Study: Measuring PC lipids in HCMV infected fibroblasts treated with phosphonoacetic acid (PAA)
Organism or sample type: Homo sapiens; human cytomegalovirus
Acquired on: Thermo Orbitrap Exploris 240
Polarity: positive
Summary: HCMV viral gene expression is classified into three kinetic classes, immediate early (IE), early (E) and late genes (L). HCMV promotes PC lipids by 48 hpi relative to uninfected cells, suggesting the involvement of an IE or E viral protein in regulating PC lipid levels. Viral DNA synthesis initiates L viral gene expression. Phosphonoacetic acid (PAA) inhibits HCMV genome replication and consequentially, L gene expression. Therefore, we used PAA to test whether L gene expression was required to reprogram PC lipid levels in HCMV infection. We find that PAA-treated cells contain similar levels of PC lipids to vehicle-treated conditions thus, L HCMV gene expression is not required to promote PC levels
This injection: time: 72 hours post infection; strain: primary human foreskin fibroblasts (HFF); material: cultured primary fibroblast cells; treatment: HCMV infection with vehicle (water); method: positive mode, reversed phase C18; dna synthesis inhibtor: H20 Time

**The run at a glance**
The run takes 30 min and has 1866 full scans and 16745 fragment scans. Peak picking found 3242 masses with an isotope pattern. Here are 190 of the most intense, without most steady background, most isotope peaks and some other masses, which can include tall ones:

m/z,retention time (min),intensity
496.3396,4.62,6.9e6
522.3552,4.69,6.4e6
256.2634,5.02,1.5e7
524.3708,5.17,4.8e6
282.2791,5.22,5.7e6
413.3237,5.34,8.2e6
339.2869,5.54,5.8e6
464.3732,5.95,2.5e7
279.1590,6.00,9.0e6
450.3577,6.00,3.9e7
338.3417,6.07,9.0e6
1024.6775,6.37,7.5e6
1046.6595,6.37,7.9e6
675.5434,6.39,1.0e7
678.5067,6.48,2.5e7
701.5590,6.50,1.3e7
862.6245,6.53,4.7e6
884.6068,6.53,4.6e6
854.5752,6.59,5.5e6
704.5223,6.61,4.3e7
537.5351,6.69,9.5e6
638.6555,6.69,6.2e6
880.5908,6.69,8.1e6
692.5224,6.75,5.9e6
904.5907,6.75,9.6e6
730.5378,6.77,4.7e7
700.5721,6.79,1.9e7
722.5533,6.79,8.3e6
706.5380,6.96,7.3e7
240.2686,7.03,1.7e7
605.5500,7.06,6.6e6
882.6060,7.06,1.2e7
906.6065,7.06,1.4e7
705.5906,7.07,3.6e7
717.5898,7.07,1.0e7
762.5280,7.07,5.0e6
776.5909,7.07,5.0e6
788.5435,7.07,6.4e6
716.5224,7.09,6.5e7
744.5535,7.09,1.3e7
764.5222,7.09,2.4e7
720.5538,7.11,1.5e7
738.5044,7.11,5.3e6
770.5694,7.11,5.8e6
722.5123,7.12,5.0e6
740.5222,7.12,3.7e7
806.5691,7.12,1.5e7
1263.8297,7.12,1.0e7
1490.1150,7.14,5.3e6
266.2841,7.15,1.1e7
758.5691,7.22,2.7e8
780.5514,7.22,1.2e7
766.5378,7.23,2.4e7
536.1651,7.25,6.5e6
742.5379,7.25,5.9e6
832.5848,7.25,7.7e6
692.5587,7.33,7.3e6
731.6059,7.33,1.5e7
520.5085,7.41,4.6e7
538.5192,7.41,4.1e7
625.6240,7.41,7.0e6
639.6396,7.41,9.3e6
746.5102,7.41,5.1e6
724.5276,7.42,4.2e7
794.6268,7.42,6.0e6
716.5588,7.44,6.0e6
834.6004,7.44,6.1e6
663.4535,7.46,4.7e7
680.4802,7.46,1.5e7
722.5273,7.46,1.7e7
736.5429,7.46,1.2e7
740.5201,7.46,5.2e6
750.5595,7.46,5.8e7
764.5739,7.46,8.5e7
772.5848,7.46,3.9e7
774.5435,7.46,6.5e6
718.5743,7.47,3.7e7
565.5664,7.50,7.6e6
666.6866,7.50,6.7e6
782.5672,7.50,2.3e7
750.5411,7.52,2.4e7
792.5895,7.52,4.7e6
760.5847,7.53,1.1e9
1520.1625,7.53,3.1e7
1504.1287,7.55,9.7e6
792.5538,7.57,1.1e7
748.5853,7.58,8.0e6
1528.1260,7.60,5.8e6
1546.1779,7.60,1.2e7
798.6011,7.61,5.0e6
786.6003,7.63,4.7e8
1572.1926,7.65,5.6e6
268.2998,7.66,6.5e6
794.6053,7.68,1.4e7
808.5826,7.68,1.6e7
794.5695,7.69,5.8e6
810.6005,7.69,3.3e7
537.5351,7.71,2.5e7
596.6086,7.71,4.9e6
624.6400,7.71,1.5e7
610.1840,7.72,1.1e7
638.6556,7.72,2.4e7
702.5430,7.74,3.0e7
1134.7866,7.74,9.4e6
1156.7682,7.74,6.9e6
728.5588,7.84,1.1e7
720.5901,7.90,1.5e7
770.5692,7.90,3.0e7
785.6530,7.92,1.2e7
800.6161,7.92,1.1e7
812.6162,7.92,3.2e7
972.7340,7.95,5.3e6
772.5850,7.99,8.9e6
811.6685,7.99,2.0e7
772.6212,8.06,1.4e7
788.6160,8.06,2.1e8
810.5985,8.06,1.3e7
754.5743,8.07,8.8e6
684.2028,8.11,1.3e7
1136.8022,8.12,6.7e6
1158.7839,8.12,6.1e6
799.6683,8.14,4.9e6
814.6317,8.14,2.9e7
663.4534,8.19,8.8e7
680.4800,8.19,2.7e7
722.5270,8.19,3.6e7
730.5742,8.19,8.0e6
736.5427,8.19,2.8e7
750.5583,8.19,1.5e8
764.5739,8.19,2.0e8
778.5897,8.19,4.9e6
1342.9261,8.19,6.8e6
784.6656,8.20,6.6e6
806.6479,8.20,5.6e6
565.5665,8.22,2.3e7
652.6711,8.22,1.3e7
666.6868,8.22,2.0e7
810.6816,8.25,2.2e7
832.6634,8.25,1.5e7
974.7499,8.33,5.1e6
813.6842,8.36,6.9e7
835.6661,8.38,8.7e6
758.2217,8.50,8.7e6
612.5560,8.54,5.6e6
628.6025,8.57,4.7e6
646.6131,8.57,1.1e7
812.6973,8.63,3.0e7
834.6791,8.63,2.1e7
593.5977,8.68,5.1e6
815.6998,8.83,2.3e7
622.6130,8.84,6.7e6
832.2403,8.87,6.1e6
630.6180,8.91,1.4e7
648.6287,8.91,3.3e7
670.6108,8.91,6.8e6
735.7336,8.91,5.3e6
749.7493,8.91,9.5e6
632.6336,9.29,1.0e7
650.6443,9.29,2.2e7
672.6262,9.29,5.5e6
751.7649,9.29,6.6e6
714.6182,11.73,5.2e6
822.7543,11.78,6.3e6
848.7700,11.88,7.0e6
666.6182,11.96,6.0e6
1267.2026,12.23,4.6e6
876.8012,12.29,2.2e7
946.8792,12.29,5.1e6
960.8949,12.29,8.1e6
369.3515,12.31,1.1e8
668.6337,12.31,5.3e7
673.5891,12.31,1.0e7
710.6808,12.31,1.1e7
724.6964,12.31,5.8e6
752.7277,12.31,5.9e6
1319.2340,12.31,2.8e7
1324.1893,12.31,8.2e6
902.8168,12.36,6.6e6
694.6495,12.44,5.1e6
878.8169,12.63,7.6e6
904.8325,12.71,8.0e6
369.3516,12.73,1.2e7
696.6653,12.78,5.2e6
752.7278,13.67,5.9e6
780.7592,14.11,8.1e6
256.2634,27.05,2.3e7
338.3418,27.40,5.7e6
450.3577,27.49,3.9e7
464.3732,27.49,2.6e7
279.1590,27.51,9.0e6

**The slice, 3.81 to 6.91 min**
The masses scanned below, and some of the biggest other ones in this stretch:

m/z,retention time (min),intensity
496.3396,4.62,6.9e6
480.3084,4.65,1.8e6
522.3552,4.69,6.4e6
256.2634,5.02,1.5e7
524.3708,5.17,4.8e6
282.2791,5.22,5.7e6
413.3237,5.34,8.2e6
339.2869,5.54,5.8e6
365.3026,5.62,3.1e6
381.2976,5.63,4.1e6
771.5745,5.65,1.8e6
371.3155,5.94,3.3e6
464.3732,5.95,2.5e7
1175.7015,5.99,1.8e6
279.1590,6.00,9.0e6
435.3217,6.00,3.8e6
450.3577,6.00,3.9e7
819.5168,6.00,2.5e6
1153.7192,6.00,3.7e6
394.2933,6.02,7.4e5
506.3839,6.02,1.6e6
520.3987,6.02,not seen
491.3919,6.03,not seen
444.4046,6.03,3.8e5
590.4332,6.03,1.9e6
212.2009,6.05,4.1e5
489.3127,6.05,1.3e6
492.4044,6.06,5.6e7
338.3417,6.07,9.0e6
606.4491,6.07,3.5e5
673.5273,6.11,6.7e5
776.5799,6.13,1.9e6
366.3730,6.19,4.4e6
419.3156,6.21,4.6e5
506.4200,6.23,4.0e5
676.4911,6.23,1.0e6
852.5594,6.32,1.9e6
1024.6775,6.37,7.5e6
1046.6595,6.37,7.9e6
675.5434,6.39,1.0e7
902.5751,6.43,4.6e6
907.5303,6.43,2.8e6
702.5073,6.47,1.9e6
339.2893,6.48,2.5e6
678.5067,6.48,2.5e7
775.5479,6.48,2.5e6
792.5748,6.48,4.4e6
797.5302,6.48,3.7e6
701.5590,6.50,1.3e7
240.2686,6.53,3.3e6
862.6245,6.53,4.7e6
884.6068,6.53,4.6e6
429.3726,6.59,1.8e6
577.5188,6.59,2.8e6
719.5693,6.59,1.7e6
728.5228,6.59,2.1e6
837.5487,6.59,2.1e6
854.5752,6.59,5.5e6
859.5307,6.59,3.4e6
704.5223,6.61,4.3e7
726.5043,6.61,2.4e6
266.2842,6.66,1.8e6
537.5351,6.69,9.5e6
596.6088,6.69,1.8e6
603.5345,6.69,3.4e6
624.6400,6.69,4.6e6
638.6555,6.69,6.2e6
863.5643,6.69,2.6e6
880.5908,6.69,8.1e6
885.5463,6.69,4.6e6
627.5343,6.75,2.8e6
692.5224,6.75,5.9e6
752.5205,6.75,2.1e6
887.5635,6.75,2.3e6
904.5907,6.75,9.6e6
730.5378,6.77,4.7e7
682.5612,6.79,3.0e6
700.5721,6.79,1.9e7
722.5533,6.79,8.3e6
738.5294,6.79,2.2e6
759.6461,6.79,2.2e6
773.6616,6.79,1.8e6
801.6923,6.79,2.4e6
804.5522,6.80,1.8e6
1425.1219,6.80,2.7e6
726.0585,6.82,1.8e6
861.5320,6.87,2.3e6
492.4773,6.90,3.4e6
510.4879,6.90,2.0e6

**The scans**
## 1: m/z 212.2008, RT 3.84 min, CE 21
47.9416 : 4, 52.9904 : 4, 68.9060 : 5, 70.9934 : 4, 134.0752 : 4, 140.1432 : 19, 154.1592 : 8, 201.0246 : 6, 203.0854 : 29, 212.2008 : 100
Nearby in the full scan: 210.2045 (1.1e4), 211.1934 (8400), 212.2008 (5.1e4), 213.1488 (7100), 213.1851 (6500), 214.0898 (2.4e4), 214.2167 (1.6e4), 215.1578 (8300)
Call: Tentative composition C13H26NO+. A better scan would help confirm this.

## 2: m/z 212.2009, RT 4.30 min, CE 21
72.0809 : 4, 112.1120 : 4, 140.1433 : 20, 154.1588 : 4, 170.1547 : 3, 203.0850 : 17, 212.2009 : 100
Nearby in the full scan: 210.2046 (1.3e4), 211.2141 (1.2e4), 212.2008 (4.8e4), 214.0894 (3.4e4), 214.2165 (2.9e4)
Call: Composition C13H26NO+; not identified further. Estimated probability 0.99.
Fragment ions: 212.2009 precursor; 170.1547 C10H20NO+ (loss of C3H6); 154.1588 C10H20N+ (loss of C3H6O); 140.1433 C9H18N+ (loss of C4H8O); 112.1120 C7H14N+; 72.0809 C4H10N+

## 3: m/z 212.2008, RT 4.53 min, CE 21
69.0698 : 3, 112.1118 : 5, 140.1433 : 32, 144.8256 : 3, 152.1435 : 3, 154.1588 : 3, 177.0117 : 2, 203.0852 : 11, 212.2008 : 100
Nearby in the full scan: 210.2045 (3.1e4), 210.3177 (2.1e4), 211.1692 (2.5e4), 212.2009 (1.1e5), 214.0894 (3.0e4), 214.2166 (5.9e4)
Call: Composition C13H26NO+; not identified further. Estimated probability 0.99.
Fragment ions: 212.2008 precursor; 154.1588 C10H20N+ (loss of C3H6O); 152.1435 C10H18N+ (loss of C3H8O); 140.1433 C9H18N+ (loss of C4H8O); 112.1118 C7H14N+; 69.0698 C5H9+

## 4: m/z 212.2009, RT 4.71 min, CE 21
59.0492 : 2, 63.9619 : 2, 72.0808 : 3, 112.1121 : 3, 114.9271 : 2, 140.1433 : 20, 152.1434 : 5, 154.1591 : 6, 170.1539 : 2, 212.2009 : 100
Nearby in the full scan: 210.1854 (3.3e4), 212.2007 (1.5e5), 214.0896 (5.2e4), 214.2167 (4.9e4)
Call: Composition C13H26NO+; not identified further. Estimated probability 0.99.
Fragment ions: 212.2009 precursor; 170.1539 C10H20NO+ (loss of C3H6); 154.1591 C10H20N+ (loss of C3H6O); 152.1434 C10H18N+ (loss of C3H8O); 140.1433 C9H18N+ (loss of C4H8O); 112.1121 C7H14N+; 72.0808 C4H10N+; 59.0492 C3H7O+

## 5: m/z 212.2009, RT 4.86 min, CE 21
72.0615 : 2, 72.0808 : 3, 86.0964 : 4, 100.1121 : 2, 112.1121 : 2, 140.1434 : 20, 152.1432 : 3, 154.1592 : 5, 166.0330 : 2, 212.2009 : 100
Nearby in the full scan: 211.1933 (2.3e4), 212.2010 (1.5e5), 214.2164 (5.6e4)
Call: Composition C13H26NO+; not identified further. Estimated probability 0.99.
Fragment ions: 212.2009 precursor; 154.1592 C10H20N+ (loss of C3H6O); 152.1432 C10H18N+ (loss of C3H8O); 140.1434 C9H18N+ (loss of C4H8O); 112.1121 C7H14N+; 100.1121 C6H14N+; 86.0964 C5H12N+; 72.0808 C4H10N+

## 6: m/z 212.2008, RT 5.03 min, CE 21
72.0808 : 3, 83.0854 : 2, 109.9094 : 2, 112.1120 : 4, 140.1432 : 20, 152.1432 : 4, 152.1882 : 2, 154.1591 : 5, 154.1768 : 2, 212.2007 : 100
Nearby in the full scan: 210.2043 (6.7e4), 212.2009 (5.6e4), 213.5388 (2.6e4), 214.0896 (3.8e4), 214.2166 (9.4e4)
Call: Composition C13H26NO+; not identified further. Estimated probability 0.99.
Fragment ions: 212.2007 precursor; 154.1591 C10H20N+ (loss of C3H6O); 152.1432 C10H18N+ (loss of C3H8O); 140.1432 C9H18N+ (loss of C4H8O); 112.1120 C7H14N+; 83.0854 C6H11+; 72.0808 C4H10N+

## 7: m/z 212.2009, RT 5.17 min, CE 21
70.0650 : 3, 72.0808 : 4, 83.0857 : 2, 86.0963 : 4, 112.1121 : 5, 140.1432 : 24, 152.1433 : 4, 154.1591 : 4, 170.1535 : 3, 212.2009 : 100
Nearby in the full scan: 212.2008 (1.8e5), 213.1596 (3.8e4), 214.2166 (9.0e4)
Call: Composition C13H26NO+; not identified further. Estimated probability 0.99.
Fragment ions: 212.2009 precursor; 170.1535 C10H20NO+ (loss of C3H6); 154.1591 C10H20N+ (loss of C3H6O); 152.1433 C10H18N+ (loss of C3H8O); 140.1432 C9H18N+ (loss of C4H8O); 112.1121 C7H14N+; 86.0963 C5H12N+; 83.0857 C6H11+; 72.0808 C4H10N+; 70.0650 C4H8N+

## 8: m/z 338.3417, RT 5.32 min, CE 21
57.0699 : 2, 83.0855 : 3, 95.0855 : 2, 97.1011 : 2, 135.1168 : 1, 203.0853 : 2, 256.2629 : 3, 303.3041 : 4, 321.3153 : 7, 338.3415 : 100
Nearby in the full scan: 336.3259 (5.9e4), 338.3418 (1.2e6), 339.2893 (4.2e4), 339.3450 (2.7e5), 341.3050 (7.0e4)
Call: Composition C22H44NO+; not identified further. Estimated probability 1.00. Class: Fatty Acyls.
Fragment ions: 338.3415 precursor; 321.3153 C22H41O+ (loss of NH3); 303.3041 C22H39+ (loss of H2O + NH3); 256.2629 C16H34NO+ (loss of C6H10); 135.1168 C10H15+; 97.1011 C7H13+; 95.0855 C7H11+; 83.0855 C6H11+; 57.0699 C4H9+

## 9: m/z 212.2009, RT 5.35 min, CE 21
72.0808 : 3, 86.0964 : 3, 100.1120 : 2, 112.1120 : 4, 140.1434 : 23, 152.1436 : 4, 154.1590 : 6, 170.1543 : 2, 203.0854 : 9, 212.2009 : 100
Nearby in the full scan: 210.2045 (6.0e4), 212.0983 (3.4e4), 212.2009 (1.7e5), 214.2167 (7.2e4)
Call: Composition C13H26NO+; not identified further. Estimated probability 0.99.
Fragment ions: 212.2009 precursor; 170.1543 C10H20NO+ (loss of C3H6); 154.1590 C10H20N+ (loss of C3H6O); 152.1436 C10H18N+ (loss of C3H8O); 140.1434 C9H18N+ (loss of C4H8O); 112.1120 C7H14N+; 100.1120 C6H14N+; 86.0964 C5H12N+; 72.0808 C4H10N+

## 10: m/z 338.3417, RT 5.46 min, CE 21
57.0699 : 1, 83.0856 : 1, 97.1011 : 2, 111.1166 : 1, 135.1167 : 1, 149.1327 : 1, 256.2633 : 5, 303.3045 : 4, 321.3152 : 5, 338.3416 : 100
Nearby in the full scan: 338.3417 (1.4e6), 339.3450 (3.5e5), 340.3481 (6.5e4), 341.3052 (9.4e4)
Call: Composition C22H44NO+; not identified further. Estimated probability 1.00. Class: Fatty Acyls.
Fragment ions: 338.3416 precursor; 321.3152 C22H41O+ (loss of NH3); 303.3045 C22H39+ (loss of H2O + NH3); 256.2633 C16H34NO+ (loss of C6H10); 149.1327 C11H17+; 135.1167 C10H15+; 111.1166 C8H15+; 97.1011 C7H13+; 83.0856 C6H11+; 57.0699 C4H9+

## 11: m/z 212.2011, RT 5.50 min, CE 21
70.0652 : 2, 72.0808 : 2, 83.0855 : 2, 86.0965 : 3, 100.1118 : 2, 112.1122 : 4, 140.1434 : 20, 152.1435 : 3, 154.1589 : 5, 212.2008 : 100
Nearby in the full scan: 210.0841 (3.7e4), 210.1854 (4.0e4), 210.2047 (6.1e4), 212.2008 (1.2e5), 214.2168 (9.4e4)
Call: Composition C13H26NO+; not identified further. Estimated probability 0.99.
Fragment ions: 212.2008 precursor; 154.1589 C10H20N+ (loss of C3H6O); 152.1435 C10H18N+ (loss of C3H8O); 140.1434 C9H18N+ (loss of C4H8O); 112.1122 C7H14N+; 100.1118 C6H14N+; 86.0965 C5H12N+; 83.0855 C6H11+; 72.0808 C4H10N+; 70.0652 C4H8N+

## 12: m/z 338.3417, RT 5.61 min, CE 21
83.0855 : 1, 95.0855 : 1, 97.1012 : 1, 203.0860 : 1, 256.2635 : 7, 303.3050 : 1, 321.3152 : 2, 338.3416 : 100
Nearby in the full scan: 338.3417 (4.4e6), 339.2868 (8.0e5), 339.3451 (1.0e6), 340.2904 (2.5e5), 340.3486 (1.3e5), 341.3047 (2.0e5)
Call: Composition C22H44NO+; not identified further. Estimated probability 1.00.
Fragment ions: 338.3416 precursor; 321.3152 C22H41O+ (loss of NH3); 303.3050 C22H39+ (loss of H2O + NH3); 256.2635 C16H34NO+ (loss of C6H10); 97.1012 C7H13+; 95.0855 C7H11+; 83.0855 C6H11+

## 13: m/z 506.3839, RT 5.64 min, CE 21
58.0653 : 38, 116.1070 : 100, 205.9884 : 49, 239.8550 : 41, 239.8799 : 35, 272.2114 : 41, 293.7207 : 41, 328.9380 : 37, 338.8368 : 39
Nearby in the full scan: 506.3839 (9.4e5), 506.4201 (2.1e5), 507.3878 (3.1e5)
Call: Tentative composition C30H52NO5+.

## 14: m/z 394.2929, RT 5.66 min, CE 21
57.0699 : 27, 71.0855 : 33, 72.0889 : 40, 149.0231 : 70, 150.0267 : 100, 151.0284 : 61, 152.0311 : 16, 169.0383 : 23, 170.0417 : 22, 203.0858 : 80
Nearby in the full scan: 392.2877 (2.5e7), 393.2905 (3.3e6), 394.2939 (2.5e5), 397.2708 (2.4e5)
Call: No formula scored well. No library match.

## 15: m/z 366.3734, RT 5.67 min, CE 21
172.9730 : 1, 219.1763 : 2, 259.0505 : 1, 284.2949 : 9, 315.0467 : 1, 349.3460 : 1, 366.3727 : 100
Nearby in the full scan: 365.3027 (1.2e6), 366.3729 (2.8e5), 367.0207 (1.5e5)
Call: Tentative composition C24H48NO+. Estimated probability 0.74.
Fragment ions: 366.3727 precursor; 349.3460 C24H45O+ (loss of NH3); 284.2949 C18H38NO+ (loss of C6H10)

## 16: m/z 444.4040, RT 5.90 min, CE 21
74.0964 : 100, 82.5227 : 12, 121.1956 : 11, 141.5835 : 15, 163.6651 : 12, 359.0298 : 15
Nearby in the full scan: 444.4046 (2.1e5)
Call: Likely siloxane background ion. A better scan would help confirm this. Estimated probability 0.93.

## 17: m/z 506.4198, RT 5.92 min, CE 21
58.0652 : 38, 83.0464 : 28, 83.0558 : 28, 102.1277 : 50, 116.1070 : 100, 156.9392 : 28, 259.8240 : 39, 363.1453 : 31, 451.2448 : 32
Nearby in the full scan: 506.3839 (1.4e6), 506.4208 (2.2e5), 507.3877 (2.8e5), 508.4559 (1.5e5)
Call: Tentative composition C31H56NO4+. A better scan would help confirm this. Estimated probability 0.72. The spectrum may be mixed.
Fragment ions: 116.1070 C6H14NO+; 102.1277 C6H16N+; 58.0652 C3H8N+

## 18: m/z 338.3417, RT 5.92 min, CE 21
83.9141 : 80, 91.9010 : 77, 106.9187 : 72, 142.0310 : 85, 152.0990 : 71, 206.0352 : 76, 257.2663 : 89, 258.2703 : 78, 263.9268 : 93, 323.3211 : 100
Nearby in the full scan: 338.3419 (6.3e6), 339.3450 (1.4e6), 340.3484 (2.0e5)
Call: Composition C22H44NO+; not identified further. A better scan would help confirm this. Much of the strong signal is not assigned to this ion.

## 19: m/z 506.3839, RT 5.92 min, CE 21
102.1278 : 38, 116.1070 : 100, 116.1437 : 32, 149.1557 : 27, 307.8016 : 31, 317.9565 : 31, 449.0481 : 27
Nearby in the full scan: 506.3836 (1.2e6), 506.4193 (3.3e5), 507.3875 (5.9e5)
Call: Tentative composition C30H52NO5+. Estimated probability 0.86.
Fragment ions: 116.1437 C7H18N+; 116.1070 C6H14NO+; 102.1278 C6H16N+

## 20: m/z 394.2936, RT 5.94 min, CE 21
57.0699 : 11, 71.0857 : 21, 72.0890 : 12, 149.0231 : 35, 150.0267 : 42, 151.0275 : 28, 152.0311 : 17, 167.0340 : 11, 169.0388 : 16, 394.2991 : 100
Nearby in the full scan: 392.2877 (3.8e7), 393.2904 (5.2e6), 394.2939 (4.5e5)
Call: No formula scored well. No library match.

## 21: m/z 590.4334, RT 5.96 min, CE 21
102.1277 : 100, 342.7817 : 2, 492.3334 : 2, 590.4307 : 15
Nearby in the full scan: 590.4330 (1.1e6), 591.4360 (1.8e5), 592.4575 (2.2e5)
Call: Ranked ion formulas (unconfirmed): C35H61NO4P+ 0.16. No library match.

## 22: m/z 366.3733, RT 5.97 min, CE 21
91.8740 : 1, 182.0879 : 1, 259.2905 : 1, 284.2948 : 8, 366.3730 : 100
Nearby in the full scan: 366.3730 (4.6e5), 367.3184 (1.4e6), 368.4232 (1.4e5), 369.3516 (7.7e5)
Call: Tentative composition C24H48NO+. Estimated probability 0.84.
Fragment ions: 366.3730 precursor; 284.2948 C18H38NO+ (loss of C6H10)
Candidates for C24H47NO [M+H]+, with the chance of each: N-cyclohexyloctadecanamide, CCCCCCCCCCCCCCCCCC(=O)NC1CCCCC1 (0.10); not listed (0.90)

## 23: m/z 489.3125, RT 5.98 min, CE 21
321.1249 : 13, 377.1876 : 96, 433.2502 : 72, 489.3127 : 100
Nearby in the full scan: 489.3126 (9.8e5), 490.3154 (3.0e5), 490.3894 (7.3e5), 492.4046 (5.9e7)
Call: Likely formula C29H45O4P ([M+H]+, ion C29H46O4P+). Estimated probability 0.92.
Fragment ions: 489.3127 precursor; 433.2502 C25H38O4P+ (loss of C4H8); 377.1876 C21H30O4P+; 321.1249 C17H22O4P+
Candidates for C29H45O4P [M+H]+, with the chance of each: bis(2,4-ditert-butylphenyl) methyl phosphate, COP(=O)(Oc1ccc(C(C)(C)C)cc1C(C)(C)C)Oc1ccc(C(C)(C)C)cc1C(C)(C)C (0.21); not listed (0.79)

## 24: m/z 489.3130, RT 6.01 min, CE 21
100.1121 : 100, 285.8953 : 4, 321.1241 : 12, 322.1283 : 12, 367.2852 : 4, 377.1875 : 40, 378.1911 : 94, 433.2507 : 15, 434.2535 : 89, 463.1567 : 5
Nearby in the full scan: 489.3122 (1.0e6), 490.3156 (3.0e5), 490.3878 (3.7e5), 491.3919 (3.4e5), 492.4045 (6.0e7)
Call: Composition C29H46O4P+; not identified further. A better scan would help confirm this. Much of the strong signal is not assigned to this ion.

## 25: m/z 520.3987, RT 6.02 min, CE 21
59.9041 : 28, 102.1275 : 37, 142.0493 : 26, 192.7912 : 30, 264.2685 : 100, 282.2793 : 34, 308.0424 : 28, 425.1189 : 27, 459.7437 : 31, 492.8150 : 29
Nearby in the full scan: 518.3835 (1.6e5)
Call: Ranked ion formulas (unconfirmed): C31H54NO5+ 0.09. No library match.

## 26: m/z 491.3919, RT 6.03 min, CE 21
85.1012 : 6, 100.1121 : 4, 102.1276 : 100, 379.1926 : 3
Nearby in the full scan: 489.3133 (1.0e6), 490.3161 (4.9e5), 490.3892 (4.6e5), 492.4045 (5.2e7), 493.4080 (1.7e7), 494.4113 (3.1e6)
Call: Tentative composition C30H52NO4+. What was isolated is the M+1 isotope of that ion. Estimated probability 0.72.

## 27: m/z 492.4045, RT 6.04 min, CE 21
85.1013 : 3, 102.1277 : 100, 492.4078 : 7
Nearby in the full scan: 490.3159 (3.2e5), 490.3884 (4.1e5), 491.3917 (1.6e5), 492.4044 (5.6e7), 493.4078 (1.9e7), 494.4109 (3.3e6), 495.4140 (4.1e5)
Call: Tentative composition C30H54NO4+. Estimated probability 0.81.

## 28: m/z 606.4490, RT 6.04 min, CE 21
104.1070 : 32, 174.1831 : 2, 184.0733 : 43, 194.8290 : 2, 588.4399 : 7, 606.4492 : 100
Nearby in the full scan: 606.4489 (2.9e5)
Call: Level 3: LPC 24:1 | C32H64NO7P | [M+H]+. Double-bond position and branching are not determined.
Fragment ions: 606.4492 precursor; 588.4399 C32H63NO6P+ (loss of H2O); 184.0733 C5H15NO4P+; 104.1070 C5H14NO+

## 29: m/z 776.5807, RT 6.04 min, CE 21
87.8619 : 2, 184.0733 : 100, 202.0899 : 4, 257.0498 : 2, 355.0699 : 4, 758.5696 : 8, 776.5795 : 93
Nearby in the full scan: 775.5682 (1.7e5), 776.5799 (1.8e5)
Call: Tentatively the lipid PC O-34:2;O2 (C42H82NO9P, [M+H]+). A better scan would help confirm this. Estimated probability 0.62.
Fragment ions: 776.5795 precursor; 758.5696 C42H81NO8P+ (loss of H2O); 184.0733 C5H15NO4P+

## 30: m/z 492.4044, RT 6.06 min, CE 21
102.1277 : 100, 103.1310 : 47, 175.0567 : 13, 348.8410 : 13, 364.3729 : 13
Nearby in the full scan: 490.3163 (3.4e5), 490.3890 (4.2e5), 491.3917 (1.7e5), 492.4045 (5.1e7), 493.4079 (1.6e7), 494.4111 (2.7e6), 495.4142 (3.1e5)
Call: Tentative composition C30H54NO4+. A better scan would help confirm this. Estimated probability 0.80.

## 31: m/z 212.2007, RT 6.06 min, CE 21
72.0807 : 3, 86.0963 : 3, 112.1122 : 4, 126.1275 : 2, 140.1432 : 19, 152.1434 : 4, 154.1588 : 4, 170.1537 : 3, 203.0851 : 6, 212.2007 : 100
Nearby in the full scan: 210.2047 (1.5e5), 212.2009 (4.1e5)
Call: Composition C13H26NO+; not identified further. Estimated probability 0.99.
Fragment ions: 212.2007 precursor; 170.1537 C10H20NO+ (loss of C3H6); 154.1588 C10H20N+ (loss of C3H6O); 152.1434 C10H18N+ (loss of C3H8O); 140.1432 C9H18N+ (loss of C4H8O); 126.1275 C8H16N+ (loss of C5H10O); 112.1122 C7H14N+; 86.0963 C5H12N+; 72.0807 C4H10N+

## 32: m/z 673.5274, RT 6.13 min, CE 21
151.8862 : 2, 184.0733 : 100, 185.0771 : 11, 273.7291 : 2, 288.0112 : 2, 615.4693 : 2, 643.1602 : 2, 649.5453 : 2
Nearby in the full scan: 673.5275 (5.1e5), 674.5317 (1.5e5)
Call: sphingomyelin; SM 32:2;O2; C37H73N2O6P; [M+H]+. Sum composition; the individual chains are not resolved.
Fragment ions: 184.0733 C5H15NO4P+

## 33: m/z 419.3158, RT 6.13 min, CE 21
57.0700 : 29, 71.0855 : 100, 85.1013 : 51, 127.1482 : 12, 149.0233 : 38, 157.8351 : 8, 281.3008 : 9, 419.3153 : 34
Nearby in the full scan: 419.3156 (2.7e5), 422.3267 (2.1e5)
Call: Composition C26H43O4+; not identified further. Estimated probability 1.00. Class: Benzene and substituted derivatives.
Fragment ions: 419.3153 precursor; 149.0233 C8H5O3+; 127.1482 C9H19+; 85.1013 C6H13+; 71.0855 C5H11+; 57.0700 C4H9+

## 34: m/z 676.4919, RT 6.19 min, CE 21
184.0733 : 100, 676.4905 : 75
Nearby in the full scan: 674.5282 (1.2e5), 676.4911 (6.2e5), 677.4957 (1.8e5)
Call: [M+H]+ of PC 28:1, C36H70NO8P. Estimated probability 0.99.
Fragment ions: 676.4905 precursor; 184.0733 C5H15NO4P+

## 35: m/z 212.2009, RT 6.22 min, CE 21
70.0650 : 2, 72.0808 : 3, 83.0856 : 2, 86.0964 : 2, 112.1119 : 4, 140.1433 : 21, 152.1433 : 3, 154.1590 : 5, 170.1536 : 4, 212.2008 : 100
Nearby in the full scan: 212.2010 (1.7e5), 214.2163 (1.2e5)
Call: Composition C13H26NO+; not identified further. Estimated probability 0.99.
Fragment ions: 212.2008 precursor; 170.1536 C10H20NO+ (loss of C3H6); 154.1590 C10H20N+ (loss of C3H6O); 152.1433 C10H18N+ (loss of C3H8O); 140.1433 C9H18N+ (loss of C4H8O); 112.1119 C7H14N+; 86.0964 C5H12N+; 83.0856 C6H11+; 72.0808 C4H10N+; 70.0650 C4H8N+

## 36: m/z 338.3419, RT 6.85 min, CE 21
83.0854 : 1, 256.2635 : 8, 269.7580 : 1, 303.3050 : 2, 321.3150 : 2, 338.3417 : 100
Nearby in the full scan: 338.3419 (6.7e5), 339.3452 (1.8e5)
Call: Composition C22H44NO+; not identified further. Estimated probability 0.98.
Fragment ions: 338.3417 precursor; 321.3150 C22H41O+ (loss of NH3); 303.3050 C22H39+ (loss of H2O + NH3); 256.2635 C16H34NO+ (loss of C6H10); 83.0854 C6H11+
Candidates for C22H43NO [M+H]+, with the chance of each: N-cyclohexylhexadecanamide, CCCCCCCCCCCCCCCC(=O)NC1CCCCC1 (0.26); not listed (0.74)

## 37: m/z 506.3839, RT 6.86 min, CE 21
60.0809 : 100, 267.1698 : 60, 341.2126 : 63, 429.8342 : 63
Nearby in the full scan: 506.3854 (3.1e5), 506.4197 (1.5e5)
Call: Tentative composition C30H52NO5+. A better scan would help confirm this. Much of the strong signal is not assigned to this ion.

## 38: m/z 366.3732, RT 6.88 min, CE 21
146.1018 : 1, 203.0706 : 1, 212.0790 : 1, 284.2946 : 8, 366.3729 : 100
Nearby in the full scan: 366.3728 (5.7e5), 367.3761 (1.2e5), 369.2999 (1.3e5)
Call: Composition C24H48NO+; not identified further. Estimated probability 0.97.
Fragment ions: 366.3729 precursor; 284.2946 C18H38NO+ (loss of C6H10)
Candidates for C24H47NO [M+H]+, with the chance of each: N-cyclohexyloctadecanamide, CCCCCCCCCCCCCCCCCC(=O)NC1CCCCC1 (0.11); N-(3-ethylcyclobutyl)octadecanamide, CCCCCCCCCCCCCCCCCC(=O)NC1CC(CC)C1 (0.03); not listed (0.86)

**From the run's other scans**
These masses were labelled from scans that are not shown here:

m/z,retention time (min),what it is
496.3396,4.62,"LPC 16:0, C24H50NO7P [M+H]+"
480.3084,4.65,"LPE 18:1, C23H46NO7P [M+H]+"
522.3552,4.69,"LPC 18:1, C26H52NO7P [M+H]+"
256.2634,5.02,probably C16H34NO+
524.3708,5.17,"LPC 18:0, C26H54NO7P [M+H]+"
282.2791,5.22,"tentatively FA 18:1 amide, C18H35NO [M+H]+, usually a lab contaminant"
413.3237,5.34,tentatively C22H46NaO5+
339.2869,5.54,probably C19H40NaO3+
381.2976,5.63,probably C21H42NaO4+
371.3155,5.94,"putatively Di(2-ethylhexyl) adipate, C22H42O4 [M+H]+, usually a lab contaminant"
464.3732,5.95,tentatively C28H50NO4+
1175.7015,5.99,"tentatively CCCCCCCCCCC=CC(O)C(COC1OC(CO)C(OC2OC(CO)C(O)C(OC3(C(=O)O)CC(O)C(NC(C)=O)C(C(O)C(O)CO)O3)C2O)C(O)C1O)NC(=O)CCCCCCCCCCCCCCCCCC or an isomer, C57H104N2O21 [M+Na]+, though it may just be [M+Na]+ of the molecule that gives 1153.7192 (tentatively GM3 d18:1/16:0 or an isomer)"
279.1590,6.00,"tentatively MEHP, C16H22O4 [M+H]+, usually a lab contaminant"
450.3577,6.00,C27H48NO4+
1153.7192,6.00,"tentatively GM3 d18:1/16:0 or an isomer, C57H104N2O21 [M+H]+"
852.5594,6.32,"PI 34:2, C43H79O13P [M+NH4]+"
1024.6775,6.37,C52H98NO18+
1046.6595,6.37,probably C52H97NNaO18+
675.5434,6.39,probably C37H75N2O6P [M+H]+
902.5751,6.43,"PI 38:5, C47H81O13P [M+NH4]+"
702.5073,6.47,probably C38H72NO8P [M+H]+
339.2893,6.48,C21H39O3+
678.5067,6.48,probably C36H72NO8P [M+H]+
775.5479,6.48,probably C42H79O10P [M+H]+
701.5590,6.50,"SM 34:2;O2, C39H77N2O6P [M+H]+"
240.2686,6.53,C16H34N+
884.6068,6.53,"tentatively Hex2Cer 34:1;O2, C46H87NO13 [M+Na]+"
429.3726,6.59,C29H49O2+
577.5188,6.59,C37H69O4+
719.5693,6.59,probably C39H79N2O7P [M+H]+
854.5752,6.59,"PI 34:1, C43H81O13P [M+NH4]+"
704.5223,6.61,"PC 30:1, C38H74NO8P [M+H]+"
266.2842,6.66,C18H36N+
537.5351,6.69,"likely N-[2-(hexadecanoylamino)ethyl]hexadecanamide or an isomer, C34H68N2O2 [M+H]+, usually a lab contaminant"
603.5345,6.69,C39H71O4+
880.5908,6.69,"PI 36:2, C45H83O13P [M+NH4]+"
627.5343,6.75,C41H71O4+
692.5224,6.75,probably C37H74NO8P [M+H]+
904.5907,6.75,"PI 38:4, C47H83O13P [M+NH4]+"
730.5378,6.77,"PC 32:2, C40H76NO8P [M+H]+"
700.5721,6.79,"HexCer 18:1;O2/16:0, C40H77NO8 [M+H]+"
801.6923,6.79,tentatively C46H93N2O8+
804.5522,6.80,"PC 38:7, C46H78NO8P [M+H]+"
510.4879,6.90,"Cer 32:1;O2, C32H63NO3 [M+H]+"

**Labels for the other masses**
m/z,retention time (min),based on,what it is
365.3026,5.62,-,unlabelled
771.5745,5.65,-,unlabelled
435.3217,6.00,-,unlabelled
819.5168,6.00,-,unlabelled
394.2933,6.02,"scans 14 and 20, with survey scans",probably an isotope peak of 391.2843
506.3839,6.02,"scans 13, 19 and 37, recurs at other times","tentatively C30H52NO5+ (perhaps background, or a peak's tail)"
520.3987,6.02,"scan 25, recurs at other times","unlabelled (perhaps background, or a peak's tail)"
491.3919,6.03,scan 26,"perhaps an isotope peak of C30H52NO4+ (not in the survey scan, so doubtful)"
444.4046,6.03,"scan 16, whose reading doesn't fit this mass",unlabelled
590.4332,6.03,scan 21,unlabelled
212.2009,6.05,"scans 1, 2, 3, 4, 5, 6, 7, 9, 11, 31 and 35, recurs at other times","tentatively C13H26NO+ (perhaps background, or a peak's tail)"
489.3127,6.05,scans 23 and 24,probably C29H45O4P [M+H]+
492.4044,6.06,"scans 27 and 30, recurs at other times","tentatively C30H54NO4+ (perhaps background, or a peak's tail)"
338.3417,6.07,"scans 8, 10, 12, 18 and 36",C22H44NO+
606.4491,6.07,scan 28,"LPC 24:1, C32H64NO7P [M+H]+"
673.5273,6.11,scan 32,"SM 32:2;O2, C37H73N2O6P [M+H]+"
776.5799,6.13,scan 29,"tentatively PC O-34:2;O2, C42H82NO9P [M+H]+"
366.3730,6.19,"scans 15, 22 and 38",tentatively C24H48NO+
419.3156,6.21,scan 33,C26H43O4+
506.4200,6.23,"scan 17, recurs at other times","tentatively C31H56NO4+ (the spectrum may be mixed) (perhaps background, or a peak's tail)"
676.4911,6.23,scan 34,"PC 28:1, C36H70NO8P [M+H]+"
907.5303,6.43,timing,probably [M+Na]+ of the molecule that gives 902.5751 (PI 38:5)
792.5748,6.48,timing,probably [M+NH4]+ of the molecule that gives 775.5479 (C42H79O10P)
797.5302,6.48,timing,probably [M+Na]+ of the molecule that gives 775.5479 (C42H79O10P)
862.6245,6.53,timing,probably [M+H]+ of the molecule that gives 884.6068 (tentatively Hex2Cer 34:1;O2)
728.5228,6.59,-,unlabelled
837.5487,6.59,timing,probably [M+H]+ of the molecule that gives 854.5752 (PI 34:1)
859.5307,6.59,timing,probably [M+Na]+ of the molecule that gives 854.5752 (PI 34:1)
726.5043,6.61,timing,probably [M+Na]+ of the molecule that gives 704.5223 (PC 30:1)
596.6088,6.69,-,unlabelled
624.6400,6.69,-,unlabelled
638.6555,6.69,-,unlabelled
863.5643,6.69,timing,probably [M+H]+ of the molecule that gives 880.5908 (PI 36:2)
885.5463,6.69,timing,probably [M+Na]+ of the molecule that gives 880.5908 (PI 36:2)
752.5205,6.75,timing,probably [M+Na]+ of the molecule that gives 730.5378 (PC 32:2)
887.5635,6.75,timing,probably [M+H]+ of the molecule that gives 904.5907 (PI 38:4)
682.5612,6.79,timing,probably [M+H-H2O]+ of the molecule that gives 700.5721 (HexCer 18:1;O2/16:0)
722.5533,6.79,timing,probably [M+Na]+ of the molecule that gives 700.5721 (HexCer 18:1;O2/16:0)
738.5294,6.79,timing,probably [M+K]+ of the molecule that gives 700.5721 (HexCer 18:1;O2/16:0)
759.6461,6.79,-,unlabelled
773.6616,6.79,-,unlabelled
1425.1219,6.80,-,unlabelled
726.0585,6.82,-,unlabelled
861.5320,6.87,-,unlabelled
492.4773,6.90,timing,probably [M+H-H2O]+ of the molecule that gives 510.4879 (Cer 32:1;O2)

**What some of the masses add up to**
- At 6.43 min, 2 masses probably come from one molecule, PI 38:5 (C47H81O13P): 902.5751 [M+NH4]+ and 907.5303 [M+Na]+.
- At 6.48 min, 3 masses probably come from one molecule, C42H79O10P: 775.5479 [M+H]+, 797.5302 [M+Na]+ and 792.5748 [M+NH4]+.
- At 6.53 min, 2 masses probably come from one molecule, tentatively Hex2Cer 34:1;O2 (C46H87NO13): 884.6068 [M+Na]+ and 862.6245 [M+H]+.
- At 6.59 min, 3 masses probably come from one molecule, PI 34:1 (C43H81O13P): 854.5752 [M+NH4]+, 837.5487 [M+H]+ and 859.5307 [M+Na]+.
- At 6.61 min, 2 masses probably come from one molecule, PC 30:1 (C38H74NO8P): 704.5223 [M+H]+ and 726.5043 [M+Na]+.
- At 6.69 min, 3 masses probably come from one molecule, PI 36:2 (C45H83O13P): 880.5908 [M+NH4]+, 863.5643 [M+H]+ and 885.5463 [M+Na]+.
- At 6.75 min, 2 masses probably come from one molecule, PI 38:4 (C47H83O13P): 904.5907 [M+NH4]+ and 887.5635 [M+H]+.
- At 6.77 min, 2 masses probably come from one molecule, PC 32:2 (C40H76NO8P): 730.5378 [M+H]+ and 752.5205 [M+Na]+.
- At 6.79 min, 4 masses probably come from one molecule, HexCer 18:1;O2/16:0 (C40H77NO8): 700.5721 [M+H]+, 722.5533 [M+Na]+, 738.5294 [M+K]+ and 682.5612 [M+H-H2O]+.
- At 6.90 min, 2 masses probably come from one molecule, Cer 32:1;O2 (C32H63NO3): 510.4879 [M+H]+ and 492.4773 [M+H-H2O]+.